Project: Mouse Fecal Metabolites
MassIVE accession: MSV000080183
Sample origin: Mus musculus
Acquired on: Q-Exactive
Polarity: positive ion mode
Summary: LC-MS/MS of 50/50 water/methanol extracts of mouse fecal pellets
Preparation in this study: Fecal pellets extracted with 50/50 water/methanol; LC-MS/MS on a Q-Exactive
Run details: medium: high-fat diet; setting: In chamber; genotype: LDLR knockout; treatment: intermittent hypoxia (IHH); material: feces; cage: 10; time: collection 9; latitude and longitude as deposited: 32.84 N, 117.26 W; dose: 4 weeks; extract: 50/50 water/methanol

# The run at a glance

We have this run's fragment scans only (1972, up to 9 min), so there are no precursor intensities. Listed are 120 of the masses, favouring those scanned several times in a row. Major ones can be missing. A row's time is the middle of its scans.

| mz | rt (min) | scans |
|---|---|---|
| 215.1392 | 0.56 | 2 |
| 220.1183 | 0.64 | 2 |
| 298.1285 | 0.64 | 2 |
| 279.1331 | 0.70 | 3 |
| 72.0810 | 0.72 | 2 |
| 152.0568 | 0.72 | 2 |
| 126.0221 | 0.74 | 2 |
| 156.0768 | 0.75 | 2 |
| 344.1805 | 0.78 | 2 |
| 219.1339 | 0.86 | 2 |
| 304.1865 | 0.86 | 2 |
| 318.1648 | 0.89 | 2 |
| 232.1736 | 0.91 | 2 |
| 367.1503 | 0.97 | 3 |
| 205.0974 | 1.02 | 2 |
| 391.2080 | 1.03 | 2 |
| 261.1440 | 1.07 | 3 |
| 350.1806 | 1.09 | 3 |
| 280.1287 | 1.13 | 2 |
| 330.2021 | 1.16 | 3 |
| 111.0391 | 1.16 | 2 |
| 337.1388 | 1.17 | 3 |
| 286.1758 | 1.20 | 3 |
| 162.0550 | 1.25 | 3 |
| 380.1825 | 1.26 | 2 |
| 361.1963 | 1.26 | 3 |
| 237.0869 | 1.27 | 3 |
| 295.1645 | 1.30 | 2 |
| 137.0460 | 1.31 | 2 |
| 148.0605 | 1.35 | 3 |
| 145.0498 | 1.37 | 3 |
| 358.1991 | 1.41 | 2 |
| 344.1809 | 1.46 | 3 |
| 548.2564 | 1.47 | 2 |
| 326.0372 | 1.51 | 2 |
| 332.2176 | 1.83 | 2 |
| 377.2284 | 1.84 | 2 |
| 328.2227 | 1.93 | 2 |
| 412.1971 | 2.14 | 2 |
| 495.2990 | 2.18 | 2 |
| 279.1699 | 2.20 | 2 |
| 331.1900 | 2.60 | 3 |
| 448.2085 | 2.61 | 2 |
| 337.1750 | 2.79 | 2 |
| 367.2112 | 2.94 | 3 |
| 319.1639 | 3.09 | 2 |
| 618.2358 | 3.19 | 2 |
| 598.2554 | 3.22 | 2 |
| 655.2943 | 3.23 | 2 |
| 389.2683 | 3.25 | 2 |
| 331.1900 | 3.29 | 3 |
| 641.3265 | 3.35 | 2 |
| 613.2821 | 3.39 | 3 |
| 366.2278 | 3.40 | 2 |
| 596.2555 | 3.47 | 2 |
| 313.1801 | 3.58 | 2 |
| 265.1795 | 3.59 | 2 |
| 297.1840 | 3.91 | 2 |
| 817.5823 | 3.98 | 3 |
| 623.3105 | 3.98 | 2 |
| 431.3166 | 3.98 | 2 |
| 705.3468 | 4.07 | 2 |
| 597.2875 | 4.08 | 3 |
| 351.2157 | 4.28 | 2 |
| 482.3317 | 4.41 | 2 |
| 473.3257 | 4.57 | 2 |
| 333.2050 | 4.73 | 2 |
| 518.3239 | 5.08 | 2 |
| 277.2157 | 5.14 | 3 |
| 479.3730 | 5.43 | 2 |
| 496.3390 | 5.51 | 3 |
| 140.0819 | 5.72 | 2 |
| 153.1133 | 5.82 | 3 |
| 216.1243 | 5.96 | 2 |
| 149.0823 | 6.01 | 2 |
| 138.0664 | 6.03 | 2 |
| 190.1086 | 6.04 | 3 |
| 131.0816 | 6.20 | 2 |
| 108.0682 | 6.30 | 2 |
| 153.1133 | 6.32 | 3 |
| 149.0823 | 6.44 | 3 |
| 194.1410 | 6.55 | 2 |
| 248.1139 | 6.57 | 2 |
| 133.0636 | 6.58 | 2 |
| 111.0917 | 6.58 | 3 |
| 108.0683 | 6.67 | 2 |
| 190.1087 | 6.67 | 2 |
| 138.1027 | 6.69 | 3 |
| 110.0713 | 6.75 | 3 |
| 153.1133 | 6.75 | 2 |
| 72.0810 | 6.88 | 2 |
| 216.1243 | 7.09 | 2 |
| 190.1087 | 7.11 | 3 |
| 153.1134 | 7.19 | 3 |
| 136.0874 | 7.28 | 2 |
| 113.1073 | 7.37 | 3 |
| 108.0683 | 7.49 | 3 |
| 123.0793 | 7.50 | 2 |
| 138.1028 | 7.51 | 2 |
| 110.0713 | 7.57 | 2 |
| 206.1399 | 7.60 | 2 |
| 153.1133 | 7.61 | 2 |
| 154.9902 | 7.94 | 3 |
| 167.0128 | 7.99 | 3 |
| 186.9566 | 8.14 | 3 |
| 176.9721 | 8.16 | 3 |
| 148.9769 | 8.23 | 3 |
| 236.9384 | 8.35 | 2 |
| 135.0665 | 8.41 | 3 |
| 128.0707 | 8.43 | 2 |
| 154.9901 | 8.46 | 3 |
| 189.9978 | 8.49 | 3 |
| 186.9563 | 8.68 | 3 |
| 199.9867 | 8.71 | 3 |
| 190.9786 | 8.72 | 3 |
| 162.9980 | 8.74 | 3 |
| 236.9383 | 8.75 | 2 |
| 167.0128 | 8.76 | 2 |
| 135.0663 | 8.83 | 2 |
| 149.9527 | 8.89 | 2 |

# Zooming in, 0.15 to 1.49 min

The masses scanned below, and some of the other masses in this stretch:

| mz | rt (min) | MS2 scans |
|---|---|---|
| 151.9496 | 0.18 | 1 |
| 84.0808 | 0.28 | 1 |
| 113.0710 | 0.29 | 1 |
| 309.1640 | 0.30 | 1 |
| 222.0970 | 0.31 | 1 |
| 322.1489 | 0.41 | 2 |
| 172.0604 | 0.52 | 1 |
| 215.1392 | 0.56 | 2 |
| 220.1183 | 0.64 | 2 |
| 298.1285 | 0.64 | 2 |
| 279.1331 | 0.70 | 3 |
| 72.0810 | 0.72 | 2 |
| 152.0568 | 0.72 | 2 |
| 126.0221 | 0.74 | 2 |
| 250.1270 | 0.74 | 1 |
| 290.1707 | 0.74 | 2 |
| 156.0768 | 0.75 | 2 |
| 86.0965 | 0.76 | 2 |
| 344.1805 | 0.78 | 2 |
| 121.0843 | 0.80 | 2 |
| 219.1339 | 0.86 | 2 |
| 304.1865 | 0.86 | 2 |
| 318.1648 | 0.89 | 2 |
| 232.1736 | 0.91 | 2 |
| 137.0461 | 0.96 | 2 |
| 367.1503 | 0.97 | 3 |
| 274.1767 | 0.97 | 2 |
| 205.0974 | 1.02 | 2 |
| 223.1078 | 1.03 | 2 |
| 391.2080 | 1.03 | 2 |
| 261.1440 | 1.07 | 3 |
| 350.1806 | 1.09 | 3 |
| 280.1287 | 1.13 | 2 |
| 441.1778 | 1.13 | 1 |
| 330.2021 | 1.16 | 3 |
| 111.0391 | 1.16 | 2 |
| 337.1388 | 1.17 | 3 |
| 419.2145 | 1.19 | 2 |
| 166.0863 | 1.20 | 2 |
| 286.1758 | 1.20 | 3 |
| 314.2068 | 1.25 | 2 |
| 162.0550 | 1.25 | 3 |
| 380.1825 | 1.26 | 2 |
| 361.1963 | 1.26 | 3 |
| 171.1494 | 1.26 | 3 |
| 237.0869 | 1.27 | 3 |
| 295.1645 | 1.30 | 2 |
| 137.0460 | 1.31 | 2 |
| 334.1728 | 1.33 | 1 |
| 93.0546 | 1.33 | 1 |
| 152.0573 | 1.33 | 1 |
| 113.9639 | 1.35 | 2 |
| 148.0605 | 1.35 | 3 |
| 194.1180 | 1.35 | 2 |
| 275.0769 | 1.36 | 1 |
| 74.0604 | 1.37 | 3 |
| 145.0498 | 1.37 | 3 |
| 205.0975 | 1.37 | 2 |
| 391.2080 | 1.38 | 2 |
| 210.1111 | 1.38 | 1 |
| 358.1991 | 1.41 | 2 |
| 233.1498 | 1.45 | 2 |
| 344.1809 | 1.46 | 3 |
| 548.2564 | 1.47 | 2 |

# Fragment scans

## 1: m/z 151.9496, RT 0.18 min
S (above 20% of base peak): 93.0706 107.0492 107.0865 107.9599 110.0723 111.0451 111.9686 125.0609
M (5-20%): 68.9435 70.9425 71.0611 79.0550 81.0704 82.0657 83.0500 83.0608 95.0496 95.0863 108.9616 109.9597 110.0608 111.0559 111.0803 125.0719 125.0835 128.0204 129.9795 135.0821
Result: Likely inorganic or metal-containing ion. This scan alone may not settle the call. (p = 0.78)

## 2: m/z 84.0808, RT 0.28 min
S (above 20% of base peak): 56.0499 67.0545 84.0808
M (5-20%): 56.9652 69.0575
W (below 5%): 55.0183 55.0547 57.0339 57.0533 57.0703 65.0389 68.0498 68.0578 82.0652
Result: Composition C5H10N+; not identified further. Possibly formed in the source. (p = 0.92).
Annotated peaks: 56.0499 C3H6N+; 57.0703 C4H9+; 67.0545 C5H7+; 68.0498 C4H6N+; 84.0808 C5H10N+ precursor

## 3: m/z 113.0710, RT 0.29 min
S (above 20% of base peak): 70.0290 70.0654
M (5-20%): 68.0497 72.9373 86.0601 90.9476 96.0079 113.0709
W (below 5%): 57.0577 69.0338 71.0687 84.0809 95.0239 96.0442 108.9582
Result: Composition C5H9N2O+; not identified further. Possibly formed in the source. (p = 0.99).
Annotated peaks: 68.0497 C4H6N+; 69.0338 C4H5O+; 70.0290 C3H4NO+; 70.0654 C4H8N+; 86.0601 C4H8NO+; 96.0442 C5H6NO+; 113.0709 C5H9N2O+ precursor

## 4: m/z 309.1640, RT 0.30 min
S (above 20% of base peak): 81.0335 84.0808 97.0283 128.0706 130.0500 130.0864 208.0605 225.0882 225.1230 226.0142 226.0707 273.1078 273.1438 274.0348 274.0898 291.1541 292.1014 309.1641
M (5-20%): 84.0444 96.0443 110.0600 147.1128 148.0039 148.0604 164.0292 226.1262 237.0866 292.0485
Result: Ion C12H25N2O7+, likely [M+H]+ of C12H24N2O7; structure open. (p = 0.98). Likely class: Carboxylic acids and derivatives.
Ranked candidates for C12H24N2O7 [M+H]+: 37% fructosyl-lysine, NC(CCCCNCC(=O)C(O)C(O)C(O)CO)C(=O)O; 8% NC(CCCCNCC1(O)OCC(O)C(O)C1O)C(=O)O; 5% NCCCCC(NCC(=O)C(O)C(O)C(O)CO)C(=O)O; 5% e-Fructoselysine, NC(CCCCNCC1(O)OC(CO)C(O)C1O)C(=O)O; 4% NCCCCC(NCC1(O)OC(CO)C(O)C1O)C(=O)O; 41% not listed
Annotated peaks: 81.0335 C5H5O+; 84.0444 C4H6NO+; 84.0808 C5H10N+; 96.0443 C5H6NO+; 97.0283 C5H5O2+; 110.0600 C6H8NO+; 128.0706 C6H10NO2+; 130.0500 C5H8NO3+; 130.0864 C6H12NO2+; 147.1128 C6H15N2O2+; 148.0604 C5H10NO4+; 225.0882 C10H13N2O4+; 225.1230 C11H17N2O3+; 273.1438 C12H21N2O5+; 291.1541 C12H23N2O6+; 309.1641 C12H25N2O7+ precursor

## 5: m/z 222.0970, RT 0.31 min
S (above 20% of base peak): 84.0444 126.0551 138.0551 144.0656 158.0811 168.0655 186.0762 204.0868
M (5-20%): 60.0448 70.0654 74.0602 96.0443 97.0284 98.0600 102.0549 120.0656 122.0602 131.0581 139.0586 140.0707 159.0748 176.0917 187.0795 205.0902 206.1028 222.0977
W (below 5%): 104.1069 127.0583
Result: Ion C8H16NO6+, likely [M+H]+ of C8H15NO6; structure open. (p = 0.99). Likely class: Organooxygen compounds.
Ranked candidates for C8H15NO6 [M+H]+: 11% N-Acetyl-D-Mannosamine, CC(=O)NC(C=O)C(O)C(O)C(O)CO; 10% N-acetylglucosamine, CC(=O)NC1C(O)OC(CO)C(O)C1O; 4% CN(C=O)C1C(O)OC(CO)C(O)C1O; 75% not listed
Annotated peaks: 60.0448 C2H6NO+; 70.0654 C4H8N+; 74.0602 C3H8NO+; 84.0444 C4H6NO+; 96.0443 C5H6NO+; 97.0284 C5H5O2+; 98.0600 C5H8NO+; 102.0549 C4H8NO2+; 104.1069 C5H14NO+; 120.0656 C4H10NO3+; 122.0602 C7H8NO+; 126.0551 C6H8NO2+; 138.0551 C7H8NO2+; 140.0707 C7H10NO2+; 144.0656 C6H10NO3+; 158.0811 C7H12NO3+; 168.0655 C8H10NO3+; 176.0917 C7H14NO4+; 186.0762 C8H12NO4+; 204.0868 C8H14NO5+; 222.0977 C8H16NO6+ precursor

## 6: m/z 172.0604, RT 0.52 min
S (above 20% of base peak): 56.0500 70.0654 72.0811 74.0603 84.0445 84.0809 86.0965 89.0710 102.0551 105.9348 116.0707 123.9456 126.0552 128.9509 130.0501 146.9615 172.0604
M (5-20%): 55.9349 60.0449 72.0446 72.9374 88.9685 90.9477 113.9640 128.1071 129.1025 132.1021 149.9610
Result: Best ion formula, uncertain: C7H10NO4+. (p = 0.80).
Annotated peaks: 56.0500 C3H6N+; 60.0449 C2H6NO+; 70.0654 C4H8N+; 72.0446 C3H6NO+; 72.0811 C4H10N+; 74.0603 C3H8NO+; 84.0445 C4H6NO+; 84.0809 C5H10N+; 102.0551 C4H8NO2+; 116.0707 C5H10NO2+; 126.0552 C6H8NO2+; 130.0501 C5H8NO3+; 172.0604 C7H10NO4+ precursor

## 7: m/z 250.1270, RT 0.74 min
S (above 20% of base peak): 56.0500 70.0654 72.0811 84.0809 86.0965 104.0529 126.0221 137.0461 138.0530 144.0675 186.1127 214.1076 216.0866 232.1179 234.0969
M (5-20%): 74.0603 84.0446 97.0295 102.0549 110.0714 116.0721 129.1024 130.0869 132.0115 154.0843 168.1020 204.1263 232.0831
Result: Ion C10H20NO6+, likely [M+H]+ of C10H19NO6; structure open. (p = 0.90).
Ranked candidates for C10H19NO6 [M+H]+: 8% CC(C)C(NCC(=O)C(O)C(O)CO)C(=O)O; 5% Conagenin, CC(O)C(C)C(O)C(=O)NC(C)(CO)C(=O)O; 87% not listed
Annotated peaks: 56.0500 C3H6N+; 70.0654 C4H8N+; 72.0811 C4H10N+; 74.0603 C3H8NO+; 84.0446 C4H6NO+; 84.0809 C5H10N+; 86.0965 C5H12N+; 97.0295 C5H5O2+; 102.0549 C4H8NO2+; 130.0869 C6H12NO2+; 168.1020 C9H14NO2+; 186.1127 C9H16NO3+; 214.1076 C10H16NO4+; 216.0866 C9H14NO5+; 232.1179 C10H18NO5+; 234.0969 C9H16NO6+

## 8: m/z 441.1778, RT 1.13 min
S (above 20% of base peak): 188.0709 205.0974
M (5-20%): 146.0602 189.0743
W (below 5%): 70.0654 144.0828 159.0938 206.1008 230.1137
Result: Ion C22H25N4O6+, likely [2M+H]+ of C11H12N2O3; structure open. This ion alone may not settle the call. (p = 0.76).
Annotated peaks: 70.0654 C4H8N+; 146.0602 C9H8NO+; 188.0709 C11H10NO2+; 205.0974 C11H13N2O2+

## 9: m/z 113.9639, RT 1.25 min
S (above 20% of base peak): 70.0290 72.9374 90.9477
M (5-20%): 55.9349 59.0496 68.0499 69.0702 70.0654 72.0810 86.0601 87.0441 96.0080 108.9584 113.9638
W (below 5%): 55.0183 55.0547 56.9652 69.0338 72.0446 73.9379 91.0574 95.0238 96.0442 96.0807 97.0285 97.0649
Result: Likely iron adduct ion: FeC2H4NO+. (p = 0.97)

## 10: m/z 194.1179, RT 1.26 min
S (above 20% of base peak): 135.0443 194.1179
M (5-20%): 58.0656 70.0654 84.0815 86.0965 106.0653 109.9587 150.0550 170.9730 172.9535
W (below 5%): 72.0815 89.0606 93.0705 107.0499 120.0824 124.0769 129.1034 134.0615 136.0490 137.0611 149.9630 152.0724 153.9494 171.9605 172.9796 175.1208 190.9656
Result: Ion C11H16NO2+, likely [M+H]+ of C11H15NO2; structure open. (p = 0.82).
Annotated peaks: 58.0656 C3H8N+; 70.0654 C4H8N+; 72.0815 C4H10N+; 84.0815 C5H10N+; 86.0965 C5H12N+; 106.0653 C7H8N+; 107.0499 C7H7O+; 135.0443 C8H7O2+; 150.0550 C8H8NO2+; 194.1179 C11H16NO2+ precursor

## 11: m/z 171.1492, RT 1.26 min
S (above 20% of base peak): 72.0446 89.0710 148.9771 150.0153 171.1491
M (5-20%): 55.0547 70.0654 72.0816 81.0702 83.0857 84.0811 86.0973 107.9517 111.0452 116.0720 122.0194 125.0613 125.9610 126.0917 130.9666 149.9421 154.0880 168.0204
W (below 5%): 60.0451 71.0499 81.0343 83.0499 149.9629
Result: [M+H]+ of C9H18N2O; best candidate, uncertain: 3-Cyclohexyl-1,1-dimethylurea, CN(C)C(=O)NC1CCCCC1. (p = 0.59).
Ranked candidates for C9H18N2O [M+H]+: 59% 3-Cyclohexyl-1,1-dimethylurea, CN(C)C(=O)NC1CCCCC1; 41% not listed
Annotated peaks: 55.0547 C4H7+; 60.0451 C2H6NO+; 70.0654 C4H8N+; 71.0499 C4H7O+; 72.0446 C3H6NO+; 72.0816 C4H10N+; 81.0343 C5H5O+; 81.0702 C6H9+; 83.0499 C5H7O+; 83.0857 C6H11+; 84.0811 C5H10N+; 86.0973 C5H12N+; 89.0710 C3H9N2O+; 126.0917 C7H12NO+; 171.1491 C9H19N2O+ precursor

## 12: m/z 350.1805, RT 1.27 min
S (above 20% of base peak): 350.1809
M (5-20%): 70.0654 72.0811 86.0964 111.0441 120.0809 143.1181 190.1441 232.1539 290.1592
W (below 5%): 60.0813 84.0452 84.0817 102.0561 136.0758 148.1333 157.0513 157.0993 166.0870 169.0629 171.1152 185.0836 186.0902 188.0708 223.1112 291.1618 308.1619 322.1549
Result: Best ion formula, uncertain: C15H28NO8+. (p = 0.81).
Annotated peaks: 60.0813 C3H10N+; 70.0654 C4H8N+; 72.0811 C4H10N+; 84.0452 C4H6NO+; 84.0817 C5H10N+; 86.0964 C5H12N+; 102.0561 C4H8NO2+; 111.0441 C6H7O2+; 120.0809 C8H10N+; 136.0758 C8H10NO+; 148.1333 C7H18NO2+; 166.0870 C9H12NO2+; 186.0902 C12H12NO+; 188.0708 C11H10NO2+; 190.1441 C9H20NO3+; 232.1539 C11H22NO4+; 290.1592 C13H24NO6+; 350.1809 C15H28NO8+ precursor

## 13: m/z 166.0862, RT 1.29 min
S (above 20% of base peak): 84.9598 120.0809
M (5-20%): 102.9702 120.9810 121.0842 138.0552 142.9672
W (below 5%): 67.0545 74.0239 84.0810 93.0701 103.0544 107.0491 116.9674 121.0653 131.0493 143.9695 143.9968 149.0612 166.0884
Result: Likely Phenylalanine, NC(Cc1ccccc1)C(=O)O (C9H11NO2, [M+H]+). (p = 0.81).
Ranked candidates for C9H11NO2 [M+H]+: 81% Phenylalanine, NC(Cc1ccccc1)C(=O)O; 19% not listed
Annotated peaks: 120.0809 C8H10N+ phenylalanine immonium; 138.0552 C7H8NO2+

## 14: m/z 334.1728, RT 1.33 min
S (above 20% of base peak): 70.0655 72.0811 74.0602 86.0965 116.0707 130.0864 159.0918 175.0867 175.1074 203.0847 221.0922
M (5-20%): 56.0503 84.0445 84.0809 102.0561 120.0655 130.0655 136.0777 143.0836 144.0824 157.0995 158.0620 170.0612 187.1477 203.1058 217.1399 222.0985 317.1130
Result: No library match. Formula: undetermined. By mass alone: 130.0655 C9H8N+, 120.0655 C4H10NO3+, 116.0707 C5H10NO2+, 102.0561 C4H8NO2+, 86.0965 C5H12N+, 84.0809 C5H10N+, 84.0445 C4H6NO+, 74.0602 C3H8NO+, 72.0811 C4H10N+, 70.0655 C4H8N+, 56.0503 C3H6N+. Possible markers: 130.0655 (indole methylene), 86.0965 (leucine or isoleucine immonium), 84.0809 (lysine or pipecolate immonium).

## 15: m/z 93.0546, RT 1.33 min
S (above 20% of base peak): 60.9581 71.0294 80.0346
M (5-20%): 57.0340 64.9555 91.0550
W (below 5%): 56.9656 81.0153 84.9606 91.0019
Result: Composition C3H9O3+; not identified further. Some main peaks are unassigned, so the spectrum may be mixed.

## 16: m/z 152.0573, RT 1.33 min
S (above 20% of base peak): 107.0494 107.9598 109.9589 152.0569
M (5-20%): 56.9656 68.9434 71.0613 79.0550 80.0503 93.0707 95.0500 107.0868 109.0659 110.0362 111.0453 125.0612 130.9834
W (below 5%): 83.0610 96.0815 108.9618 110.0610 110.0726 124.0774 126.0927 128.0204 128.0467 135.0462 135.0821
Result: Composition C5H6N5O+; not identified further. This scan alone may not settle the call.

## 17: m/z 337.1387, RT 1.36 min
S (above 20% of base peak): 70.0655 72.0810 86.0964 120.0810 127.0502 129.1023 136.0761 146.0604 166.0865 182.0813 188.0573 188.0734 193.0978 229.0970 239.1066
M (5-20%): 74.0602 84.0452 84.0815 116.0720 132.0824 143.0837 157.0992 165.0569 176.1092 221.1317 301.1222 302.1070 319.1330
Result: Ion C16H21N2O6+, likely [M+H]+ of C16H20N2O6; structure open. (p = 0.86). Likely class: Carboxylic acids and derivatives. This scan alone may not settle the call.
Annotated peaks: 70.0655 C4H8N+; 72.0810 C4H10N+; 74.0602 C3H8NO+; 84.0452 C4H6NO+; 84.0815 C5H10N+; 86.0964 C5H12N+; 120.0810 C8H10N+; 127.0502 C5H7N2O2+; 129.1023 C6H13N2O+; 136.0761 C8H10NO+; 146.0604 C9H8NO+; 166.0865 C9H12NO2+; 182.0813 C9H12NO3+; 193.0978 C10H13N2O2+; 229.0970 C13H13N2O2+

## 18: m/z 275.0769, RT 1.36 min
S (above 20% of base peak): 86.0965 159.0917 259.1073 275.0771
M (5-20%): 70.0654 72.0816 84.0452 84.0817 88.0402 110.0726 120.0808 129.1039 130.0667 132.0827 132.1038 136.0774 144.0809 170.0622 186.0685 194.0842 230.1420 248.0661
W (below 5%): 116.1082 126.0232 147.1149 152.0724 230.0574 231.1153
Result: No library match. Formula: undetermined. Neutral losses: HCN to 248.0661. By mass alone: 120.0808 C8H10N+, 88.0402 C3H6NO2+, 84.0817 C5H10N+, 84.0452 C4H6NO+, 72.0816 C4H10N+, 70.0654 C4H8N+. Possible markers: 120.0808 (phenylalanine immonium), 84.0817 (lysine or pipecolate immonium), 84.0452 (glutamate or glutamine fragment).

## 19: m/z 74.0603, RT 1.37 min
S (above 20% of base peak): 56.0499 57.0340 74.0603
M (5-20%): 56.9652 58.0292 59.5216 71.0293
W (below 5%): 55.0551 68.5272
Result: Composition C3H8NO+; not identified further. Possibly formed in the source. (p = 1.00).
Annotated peaks: 56.0499 C3H6N+; 57.0340 C3H5O+; 58.0292 C2H4NO+; 74.0603 C3H8NO+ precursor

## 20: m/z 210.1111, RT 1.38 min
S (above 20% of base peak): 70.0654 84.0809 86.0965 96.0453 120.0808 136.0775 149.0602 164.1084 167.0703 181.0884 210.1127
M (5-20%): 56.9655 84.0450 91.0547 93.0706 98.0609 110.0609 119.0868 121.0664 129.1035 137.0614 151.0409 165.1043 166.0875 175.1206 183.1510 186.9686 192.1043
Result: Best ion formula, uncertain: C11H16NO3+. This scan alone may not settle the call. (p = 0.85).
Annotated peaks: 70.0654 C4H8N+; 84.0450 C4H6NO+; 84.0809 C5H10N+; 86.0965 C5H12N+; 91.0547 C7H7+; 93.0706 C7H9+; 96.0453 C5H6NO+; 98.0609 C5H8NO+; 110.0609 C6H8NO+; 119.0868 C9H11+; 120.0808 C8H10N+; 149.0602 C9H9O2+; 166.0875 C9H12NO2+; 167.0703 C9H11O3+; 210.1127 C11H16NO3+ precursor

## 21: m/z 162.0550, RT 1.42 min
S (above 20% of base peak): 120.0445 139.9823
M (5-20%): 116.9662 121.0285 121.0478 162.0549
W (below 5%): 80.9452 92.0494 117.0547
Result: Likely 4-Acetamidobenzoic acid, CC(=O)Nc1ccc(C(=O)O)cc1 (C9H9NO3, [M+H-H2O]+). (p = 0.79).
Ranked candidates for C9H9NO3 [M+H-H2O]+: 79% 4-Acetamidobenzoic acid, CC(=O)Nc1ccc(C(=O)O)cc1; 4% N-Acetylanthranilic acid, CC(=O)Nc1ccccc1C(=O)O; 17% not listed
Annotated peaks: 120.0445 C7H6NO+; 121.0285 C7H5O2+; 162.0549 C9H8NO2+ precursor

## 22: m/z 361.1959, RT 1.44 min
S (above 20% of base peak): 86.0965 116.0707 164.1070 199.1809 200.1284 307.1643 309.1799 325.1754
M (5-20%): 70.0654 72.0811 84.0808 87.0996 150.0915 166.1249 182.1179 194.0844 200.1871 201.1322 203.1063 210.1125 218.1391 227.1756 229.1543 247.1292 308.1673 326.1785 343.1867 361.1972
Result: Ion C16H29N2O7+, likely [M+H]+ of C16H28N2O7; structure open. (p = 0.88). Likely class: Carboxylic acids and derivatives.
Annotated peaks: 70.0654 C4H8N+; 72.0811 C4H10N+; 84.0808 C5H10N+; 86.0965 C5H12N+; 116.0707 C5H10NO2+; 150.0915 C9H12NO+; 164.1070 C10H14NO+; 182.1179 C10H16NO2+; 199.1809 C11H23N2O+; 200.1284 C10H18NO3+; 203.1063 C13H15O2+; 210.1125 C11H16NO3+; 218.1391 C10H20NO4+; 227.1756 C12H23N2O2+; 229.1543 C11H21N2O3+; 247.1292 C10H19N2O5+; 307.1643 C16H23N2O4+; 325.1754 C16H25N2O5+; 343.1867 C16H27N2O6+; 361.1972 C16H29N2O7+ precursor

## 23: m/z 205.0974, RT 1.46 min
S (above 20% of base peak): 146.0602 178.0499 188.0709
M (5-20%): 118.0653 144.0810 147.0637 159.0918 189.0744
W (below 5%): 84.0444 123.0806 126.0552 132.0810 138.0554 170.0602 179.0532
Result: Likely Tryptophan, NC(Cc1c[nH]c2ccccc12)C(=O)O (C11H12N2O2, [M+H]+). (p = 0.88). Likely class: Indoles and derivatives.
Ranked candidates for C11H12N2O2 [M+H]+: 88% Tryptophan, NC(Cc1c[nH]c2ccccc12)C(=O)O; 12% not listed
Annotated peaks: 118.0653 C8H8N+; 132.0810 C9H10N+; 144.0810 C10H10N+; 146.0602 C9H8NO+; 159.0918 C10H11N2+ tryptophan immonium; 188.0709 C11H10NO2+

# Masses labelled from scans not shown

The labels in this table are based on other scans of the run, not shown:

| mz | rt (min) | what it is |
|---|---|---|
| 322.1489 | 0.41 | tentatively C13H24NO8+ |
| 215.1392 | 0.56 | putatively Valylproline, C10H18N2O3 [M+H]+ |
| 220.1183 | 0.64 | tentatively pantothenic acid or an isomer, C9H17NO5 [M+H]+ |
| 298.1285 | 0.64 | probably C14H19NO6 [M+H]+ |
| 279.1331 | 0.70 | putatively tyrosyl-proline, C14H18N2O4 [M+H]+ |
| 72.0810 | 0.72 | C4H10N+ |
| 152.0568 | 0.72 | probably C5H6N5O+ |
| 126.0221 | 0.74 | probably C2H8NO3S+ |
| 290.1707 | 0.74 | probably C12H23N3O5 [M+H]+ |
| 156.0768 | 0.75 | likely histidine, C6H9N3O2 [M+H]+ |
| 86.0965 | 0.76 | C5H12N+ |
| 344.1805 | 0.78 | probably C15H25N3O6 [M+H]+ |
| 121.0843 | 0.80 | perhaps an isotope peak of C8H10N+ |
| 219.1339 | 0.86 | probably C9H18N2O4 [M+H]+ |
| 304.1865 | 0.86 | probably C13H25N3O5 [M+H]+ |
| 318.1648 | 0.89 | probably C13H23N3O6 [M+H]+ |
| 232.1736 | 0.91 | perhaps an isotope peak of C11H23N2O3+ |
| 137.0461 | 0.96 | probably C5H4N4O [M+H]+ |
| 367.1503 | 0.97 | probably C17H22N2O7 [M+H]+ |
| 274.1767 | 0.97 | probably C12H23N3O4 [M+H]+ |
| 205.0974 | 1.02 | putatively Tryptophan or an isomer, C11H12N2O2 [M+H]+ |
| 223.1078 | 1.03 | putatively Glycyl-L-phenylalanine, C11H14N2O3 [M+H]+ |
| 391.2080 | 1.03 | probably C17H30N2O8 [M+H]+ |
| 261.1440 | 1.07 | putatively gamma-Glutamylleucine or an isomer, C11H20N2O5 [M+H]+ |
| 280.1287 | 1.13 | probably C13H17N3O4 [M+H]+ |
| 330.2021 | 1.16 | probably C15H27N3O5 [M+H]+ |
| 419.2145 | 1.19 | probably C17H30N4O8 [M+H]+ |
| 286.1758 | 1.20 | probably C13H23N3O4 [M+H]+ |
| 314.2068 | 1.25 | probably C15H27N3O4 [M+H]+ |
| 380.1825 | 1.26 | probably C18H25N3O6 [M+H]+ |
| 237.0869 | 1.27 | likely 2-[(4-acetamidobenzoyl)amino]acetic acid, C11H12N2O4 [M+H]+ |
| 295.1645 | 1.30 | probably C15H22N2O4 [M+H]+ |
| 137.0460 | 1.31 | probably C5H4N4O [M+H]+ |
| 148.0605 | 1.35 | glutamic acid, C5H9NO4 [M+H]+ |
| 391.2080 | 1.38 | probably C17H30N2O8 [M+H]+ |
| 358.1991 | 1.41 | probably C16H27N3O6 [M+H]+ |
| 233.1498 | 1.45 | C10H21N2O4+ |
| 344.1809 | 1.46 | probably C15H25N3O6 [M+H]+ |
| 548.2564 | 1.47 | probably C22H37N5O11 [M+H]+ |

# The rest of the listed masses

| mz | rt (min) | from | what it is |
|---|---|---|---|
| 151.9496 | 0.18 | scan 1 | probably an inorganic or metal-containing ion |
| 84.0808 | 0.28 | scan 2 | C5H10N+ |
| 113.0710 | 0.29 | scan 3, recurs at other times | C5H9N2O+ (perhaps background, or a peak's tail) |
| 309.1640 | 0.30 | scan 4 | probably C12H24N2O7 [M+H]+ |
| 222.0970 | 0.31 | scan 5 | probably C8H15NO6 [M+H]+ |
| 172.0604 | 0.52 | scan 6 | tentatively C7H10NO4+ |
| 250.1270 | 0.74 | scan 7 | probably C10H19NO6 [M+H]+ |
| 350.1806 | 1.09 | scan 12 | tentatively C15H28NO8+ |
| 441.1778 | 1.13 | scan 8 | probably C11H12N2O3 [2M+H]+ |
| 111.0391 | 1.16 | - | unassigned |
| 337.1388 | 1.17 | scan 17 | probably C16H20N2O6 [M+H]+ |
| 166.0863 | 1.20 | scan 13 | likely Phenylalanine, C9H11NO2 [M+H]+ |
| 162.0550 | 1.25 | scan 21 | likely 4-Acetamidobenzoic acid, C9H9NO3 [M+H-H2O]+ |
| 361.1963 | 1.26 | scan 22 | probably C16H28N2O7 [M+H]+ |
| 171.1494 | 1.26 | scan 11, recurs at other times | tentatively 3-Cyclohexyl-1,1-dimethylurea, C9H18N2O [M+H]+ (perhaps background, or a peak's tail) |
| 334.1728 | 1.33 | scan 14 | unassigned |
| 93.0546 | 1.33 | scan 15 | probably C3H9O3+ (the spectrum may be mixed) |
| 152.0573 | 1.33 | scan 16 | probably C5H6N5O+ |
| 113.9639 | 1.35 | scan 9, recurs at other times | probably an iron adduct ion (perhaps background, or a peak's tail) |
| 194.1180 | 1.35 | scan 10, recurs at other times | probably C11H15NO2 [M+H]+ (perhaps background, or a peak's tail) |
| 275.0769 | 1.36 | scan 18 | unassigned |
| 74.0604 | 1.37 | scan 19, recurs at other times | C3H8NO+ (perhaps background, or a peak's tail) |
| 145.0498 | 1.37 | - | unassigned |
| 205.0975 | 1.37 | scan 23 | likely Tryptophan, C11H12N2O2 [M+H]+ |
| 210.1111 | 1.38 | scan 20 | tentatively C11H16NO3+ |